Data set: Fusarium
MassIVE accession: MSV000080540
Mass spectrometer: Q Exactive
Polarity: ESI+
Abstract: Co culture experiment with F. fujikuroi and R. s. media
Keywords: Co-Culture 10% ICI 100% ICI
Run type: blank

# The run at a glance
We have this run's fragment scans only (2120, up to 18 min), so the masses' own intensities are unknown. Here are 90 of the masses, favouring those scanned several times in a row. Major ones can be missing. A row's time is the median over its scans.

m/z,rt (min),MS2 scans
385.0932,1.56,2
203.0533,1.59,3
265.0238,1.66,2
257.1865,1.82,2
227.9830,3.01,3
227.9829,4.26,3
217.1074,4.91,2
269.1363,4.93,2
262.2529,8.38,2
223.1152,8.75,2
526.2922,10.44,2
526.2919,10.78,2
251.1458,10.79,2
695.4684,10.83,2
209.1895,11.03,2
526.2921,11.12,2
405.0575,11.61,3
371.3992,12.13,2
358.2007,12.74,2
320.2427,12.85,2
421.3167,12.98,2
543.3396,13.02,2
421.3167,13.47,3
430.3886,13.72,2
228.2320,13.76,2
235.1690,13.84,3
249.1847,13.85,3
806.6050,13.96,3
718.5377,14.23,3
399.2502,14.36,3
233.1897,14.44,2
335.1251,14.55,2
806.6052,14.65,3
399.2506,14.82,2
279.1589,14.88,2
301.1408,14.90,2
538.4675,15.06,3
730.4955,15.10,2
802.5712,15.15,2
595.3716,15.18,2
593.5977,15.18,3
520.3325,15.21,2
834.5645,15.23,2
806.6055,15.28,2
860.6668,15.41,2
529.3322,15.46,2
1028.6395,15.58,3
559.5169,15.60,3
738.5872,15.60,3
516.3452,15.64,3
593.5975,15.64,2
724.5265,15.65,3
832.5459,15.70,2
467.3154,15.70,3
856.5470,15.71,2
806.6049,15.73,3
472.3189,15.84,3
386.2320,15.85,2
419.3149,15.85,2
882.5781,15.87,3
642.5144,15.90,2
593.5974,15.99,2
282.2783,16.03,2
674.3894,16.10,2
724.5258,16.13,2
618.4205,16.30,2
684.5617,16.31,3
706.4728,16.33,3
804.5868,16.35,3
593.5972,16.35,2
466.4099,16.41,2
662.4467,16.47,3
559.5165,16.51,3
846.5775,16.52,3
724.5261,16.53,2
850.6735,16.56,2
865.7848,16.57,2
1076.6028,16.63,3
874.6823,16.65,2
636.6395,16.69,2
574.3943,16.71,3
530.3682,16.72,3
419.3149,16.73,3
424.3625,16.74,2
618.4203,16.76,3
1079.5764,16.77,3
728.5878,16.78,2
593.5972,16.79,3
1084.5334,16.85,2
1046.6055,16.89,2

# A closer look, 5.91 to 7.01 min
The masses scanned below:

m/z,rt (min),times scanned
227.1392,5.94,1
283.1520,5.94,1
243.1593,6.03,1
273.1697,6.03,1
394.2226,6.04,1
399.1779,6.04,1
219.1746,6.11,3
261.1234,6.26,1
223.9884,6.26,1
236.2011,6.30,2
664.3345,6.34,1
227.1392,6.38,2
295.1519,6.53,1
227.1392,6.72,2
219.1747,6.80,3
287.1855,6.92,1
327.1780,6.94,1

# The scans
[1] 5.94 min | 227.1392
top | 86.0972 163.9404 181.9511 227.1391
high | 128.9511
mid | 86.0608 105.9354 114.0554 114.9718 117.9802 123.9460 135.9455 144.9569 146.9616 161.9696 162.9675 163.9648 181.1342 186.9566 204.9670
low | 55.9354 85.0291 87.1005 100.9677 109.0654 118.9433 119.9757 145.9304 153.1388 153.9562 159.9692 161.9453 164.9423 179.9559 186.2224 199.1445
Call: The ion is C11H19N2O3+. A better scan would help confirm this. Some main peaks are unassigned, so the spectrum may be mixed.

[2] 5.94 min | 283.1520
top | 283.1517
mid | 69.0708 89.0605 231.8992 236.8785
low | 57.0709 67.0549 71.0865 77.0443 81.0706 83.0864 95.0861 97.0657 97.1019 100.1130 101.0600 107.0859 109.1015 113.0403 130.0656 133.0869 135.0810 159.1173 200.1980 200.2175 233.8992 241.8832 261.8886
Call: Best ion formula, uncertain: C13H24NaO5+. This spectrum alone may not be enough to confirm it.

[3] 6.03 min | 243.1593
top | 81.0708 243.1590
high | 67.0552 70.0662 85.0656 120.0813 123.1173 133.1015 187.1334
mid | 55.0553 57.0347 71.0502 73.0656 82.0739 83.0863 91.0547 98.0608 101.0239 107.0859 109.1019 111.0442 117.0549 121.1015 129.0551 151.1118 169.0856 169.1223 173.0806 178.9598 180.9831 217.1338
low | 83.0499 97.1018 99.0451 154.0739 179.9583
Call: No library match. Formula: undetermined. Fragments with one fitting formula: 123.1173 C9H15+, 120.0813 C8H10N+, 81.0708 C6H9+, 70.0662 C4H8N+, 67.0552 C5H7+. Commonly read as 120.0813 (phenylalanine immonium), 70.0662 (proline immonium), though other structures fit.

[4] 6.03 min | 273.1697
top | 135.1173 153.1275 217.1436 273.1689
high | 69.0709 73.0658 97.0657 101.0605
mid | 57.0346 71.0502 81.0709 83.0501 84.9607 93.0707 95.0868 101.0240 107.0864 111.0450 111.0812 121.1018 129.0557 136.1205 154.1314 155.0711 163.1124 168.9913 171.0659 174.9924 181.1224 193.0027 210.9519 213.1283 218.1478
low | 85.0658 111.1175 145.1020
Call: Assigned product ions: 217.1436 C11H21O4+, 153.1275 C10H17O+, 135.1173 C10H15+, 97.0657 C6H9O+, 73.0658 C4H9O+, 69.0709 C5H9+. Likely formula C14H24O5 ([M+H]+, ion C14H25O5+).

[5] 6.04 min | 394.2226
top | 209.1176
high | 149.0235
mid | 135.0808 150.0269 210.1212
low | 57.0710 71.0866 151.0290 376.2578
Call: Fragments: 209.1176 C12H17O3+, 149.0235 C8H5O3+, 135.0808 C9H11O+. [M+NH4]+ of C21H28O6, probably Bisphenol A bis(2,3-dihydroxypropyl) ether, CC(C)(c1ccc(OCC(O)CO)cc1)c1ccc(OCC(O)CO)cc1. Likely class: Benzene and substituted derivatives.
Candidates for C21H28O6 [M+NH4]+, with the chance of each:
- Bisphenol A bis(2,3-dihydroxypropyl) ether, CC(C)(c1ccc(OCC(O)CO)cc1)c1ccc(OCC(O)CO)cc1 87%
- something else 13%

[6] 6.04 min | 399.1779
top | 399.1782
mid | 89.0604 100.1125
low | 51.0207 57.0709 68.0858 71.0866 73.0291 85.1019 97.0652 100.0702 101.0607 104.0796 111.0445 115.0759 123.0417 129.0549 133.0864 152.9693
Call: Elutes with scan 5, and the two masses fit one molecule, C21H28O6, as [M+NH4]+ there and [M+Na]+ here. That would make the ion C21H28NaO6+.

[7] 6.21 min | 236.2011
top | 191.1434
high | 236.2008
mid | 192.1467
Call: The ion is C15H26NO+.

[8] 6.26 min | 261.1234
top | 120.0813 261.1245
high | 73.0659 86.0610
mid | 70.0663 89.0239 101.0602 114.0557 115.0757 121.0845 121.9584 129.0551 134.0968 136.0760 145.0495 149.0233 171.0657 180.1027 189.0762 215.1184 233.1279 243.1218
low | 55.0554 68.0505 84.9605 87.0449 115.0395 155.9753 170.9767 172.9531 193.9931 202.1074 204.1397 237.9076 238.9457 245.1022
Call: [M+H]+ of C14H16N2O3; a weak lead is cyclo(Phe-4-Hyp), O=C1C(Cc2ccccc2)N=C(O)C2CC(O)CN12 or something close to it. Likely class: Carboxylic acids and derivatives.
Candidates for C14H16N2O3 [M+H]+, with the chance of each:
- cyclo(Phe-4-Hyp), O=C1C(Cc2ccccc2)N=C(O)C2CC(O)CN12 17%
- cyclo(-L-Phe-D-6-Hyp), O=C1C(Cc2ccccc2)N=C(O)C2(O)CCCN12 7%
- something else 76%

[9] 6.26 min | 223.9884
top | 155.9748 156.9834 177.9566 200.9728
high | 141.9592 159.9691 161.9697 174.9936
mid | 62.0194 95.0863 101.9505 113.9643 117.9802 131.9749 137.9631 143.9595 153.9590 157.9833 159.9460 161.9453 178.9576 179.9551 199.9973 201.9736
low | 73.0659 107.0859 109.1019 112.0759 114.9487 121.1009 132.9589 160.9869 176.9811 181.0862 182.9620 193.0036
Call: Reads as inorganic or metal-containing ion.

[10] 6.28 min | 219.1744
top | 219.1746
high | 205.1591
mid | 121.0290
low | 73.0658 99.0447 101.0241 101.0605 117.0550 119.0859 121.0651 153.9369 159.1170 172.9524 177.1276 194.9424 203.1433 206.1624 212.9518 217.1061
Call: Assigned product ions: 205.1591 C14H21O+, 203.1433 C14H19O+, 121.0651 C8H9O+, 119.0859 C9H11+, 73.0658 C4H9O+. Best ion formula, uncertain: C15H23O+.

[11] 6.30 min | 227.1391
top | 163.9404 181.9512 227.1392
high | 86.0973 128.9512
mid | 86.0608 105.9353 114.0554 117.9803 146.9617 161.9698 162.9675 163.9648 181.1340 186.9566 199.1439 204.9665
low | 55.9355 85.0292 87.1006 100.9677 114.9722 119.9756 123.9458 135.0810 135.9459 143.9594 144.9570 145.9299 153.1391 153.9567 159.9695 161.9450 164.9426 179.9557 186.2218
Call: The ion is C11H19N2O3+. A better scan would help confirm this. Some main peaks are unassigned, so the spectrum may be mixed.

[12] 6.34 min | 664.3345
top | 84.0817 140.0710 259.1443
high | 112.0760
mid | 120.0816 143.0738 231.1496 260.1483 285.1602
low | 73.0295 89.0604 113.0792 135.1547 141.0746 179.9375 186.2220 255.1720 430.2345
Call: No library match. Formula: undetermined. Fragments with one fitting formula: 120.0816 C8H10N+, 84.0817 C5H10N+. Commonly read as 84.0817 (lysine or pipecolate immonium), though other structures fit.

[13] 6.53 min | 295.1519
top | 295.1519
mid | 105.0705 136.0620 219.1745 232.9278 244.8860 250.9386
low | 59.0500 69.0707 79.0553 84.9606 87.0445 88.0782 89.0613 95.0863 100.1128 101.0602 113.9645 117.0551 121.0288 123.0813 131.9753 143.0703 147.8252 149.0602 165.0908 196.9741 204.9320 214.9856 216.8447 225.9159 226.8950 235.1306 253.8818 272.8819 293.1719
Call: Best ion formula, uncertain: C14H24NaO5+. This spectrum alone may not be enough to confirm it.

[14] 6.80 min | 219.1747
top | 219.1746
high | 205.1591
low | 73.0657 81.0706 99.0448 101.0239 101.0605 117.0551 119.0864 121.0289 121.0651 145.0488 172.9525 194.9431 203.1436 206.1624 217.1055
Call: Peaks explained: 205.1591 C14H21O+, 203.1436 C14H19O+, 119.0864 C9H11+, 73.0657 C4H9O+. Best ion formula, uncertain: C15H23O+.

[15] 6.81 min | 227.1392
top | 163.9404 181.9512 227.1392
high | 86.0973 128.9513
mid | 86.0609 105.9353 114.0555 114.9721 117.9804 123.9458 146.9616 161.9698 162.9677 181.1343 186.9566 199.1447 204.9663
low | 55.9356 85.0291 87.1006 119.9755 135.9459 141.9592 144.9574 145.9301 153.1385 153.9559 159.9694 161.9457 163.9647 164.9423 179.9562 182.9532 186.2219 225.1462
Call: Peaks explained: 114.0555 C5H8NO2+, 86.0973 C5H12N+, 86.0609 C4H8NO+. Likely formula C11H18N2O3 ([M+H]+, ion C11H19N2O3+). Some main peaks are unassigned, so the spectrum may be mixed.

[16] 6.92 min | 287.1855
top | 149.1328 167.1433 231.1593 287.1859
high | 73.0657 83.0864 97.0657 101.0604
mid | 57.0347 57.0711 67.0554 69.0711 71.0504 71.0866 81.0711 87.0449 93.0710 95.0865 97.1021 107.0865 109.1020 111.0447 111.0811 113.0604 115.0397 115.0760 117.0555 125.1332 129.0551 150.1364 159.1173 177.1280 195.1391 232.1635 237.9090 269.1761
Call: Fragments: 231.1593 C12H23O4+, 167.1433 C11H19O+, 149.1328 C11H17+, 101.0604 C5H9O2+. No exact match. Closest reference: Dodecanedioic acid, O=C(O)CCCCCCCCCCC(=O)O ([M+H]+ 231.1591), shifted by +56.0262 (+C3H4O). Formula C15H26O5, [M+H]+. The link is tentative.

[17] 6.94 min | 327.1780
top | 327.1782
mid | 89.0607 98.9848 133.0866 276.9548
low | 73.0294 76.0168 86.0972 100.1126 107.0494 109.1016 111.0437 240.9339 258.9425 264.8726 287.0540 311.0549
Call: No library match. Formula: undetermined. Fragments with one fitting formula: 133.0866 C6H13O3+, 109.1016 C8H13+, 100.1126 C6H14N+, 89.0607 C4H9O2+, 86.0972 C5H12N+. Commonly read as 133.0866 (polyethylene glycol unit), 89.0607 (polyethylene glycol unit), 86.0972 (leucine or isoleucine immonium), though other structures fit.

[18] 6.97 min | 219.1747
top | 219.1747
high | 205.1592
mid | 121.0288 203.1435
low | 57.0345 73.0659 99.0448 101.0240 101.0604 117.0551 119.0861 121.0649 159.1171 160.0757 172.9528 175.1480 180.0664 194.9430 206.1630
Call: Fragment formulas: 205.1592 C14H21O+, 203.1435 C14H19O+, 73.0659 C4H9O+. Best ion formula, uncertain: C15H23O+.

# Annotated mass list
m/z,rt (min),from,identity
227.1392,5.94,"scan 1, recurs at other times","probably C11H19N2O3+ (the spectrum may be mixed) (perhaps background, or a peak's tail)"
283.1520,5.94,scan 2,tentatively C13H24NaO5+
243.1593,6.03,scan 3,no label
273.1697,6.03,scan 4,probably C14H24O5 [M+H]+
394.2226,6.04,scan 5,"likely Bisphenol A bis(2,3-dihydroxypropyl) ether, C21H28O6 [M+NH4]+, usually a lab contaminant"
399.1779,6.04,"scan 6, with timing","probably [M+Na]+ of the molecule that gives 394.2226 (likely Bisphenol A bis(2,3-dihydroxypropyl) ether), usually a lab contaminant"
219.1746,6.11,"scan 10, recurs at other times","tentatively C15H23O+ (perhaps background, or a peak's tail)"
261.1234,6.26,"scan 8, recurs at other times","tentatively cyclo(Phe-4-Hyp) or an isomer, C14H16N2O3 [M+H]+ (perhaps background, or a peak's tail)"
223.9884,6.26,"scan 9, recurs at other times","probably an inorganic or metal-containing ion (perhaps background, or a peak's tail)"
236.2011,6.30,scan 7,C15H26NO+
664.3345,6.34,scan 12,no label
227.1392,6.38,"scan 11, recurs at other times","probably C11H19N2O3+ (the spectrum may be mixed) (perhaps background, or a peak's tail)"
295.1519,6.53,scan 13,tentatively C14H24NaO5+
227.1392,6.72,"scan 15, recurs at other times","probably C11H18N2O3 [M+H]+ (the spectrum may be mixed) (perhaps background, or a peak's tail)"
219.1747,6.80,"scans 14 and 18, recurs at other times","tentatively C15H23O+ (perhaps background, or a peak's tail)"
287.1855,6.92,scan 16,probably C15H26O5 [M+H]+
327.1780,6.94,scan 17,no label

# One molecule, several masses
- At 6.04 min, 2 masses probably come from one molecule, likely Bisphenol A bis(2,3-dihydroxypropyl) ether (C21H28O6), usually a lab contaminant: 394.2226 [M+NH4]+ and 399.1779 [M+Na]+.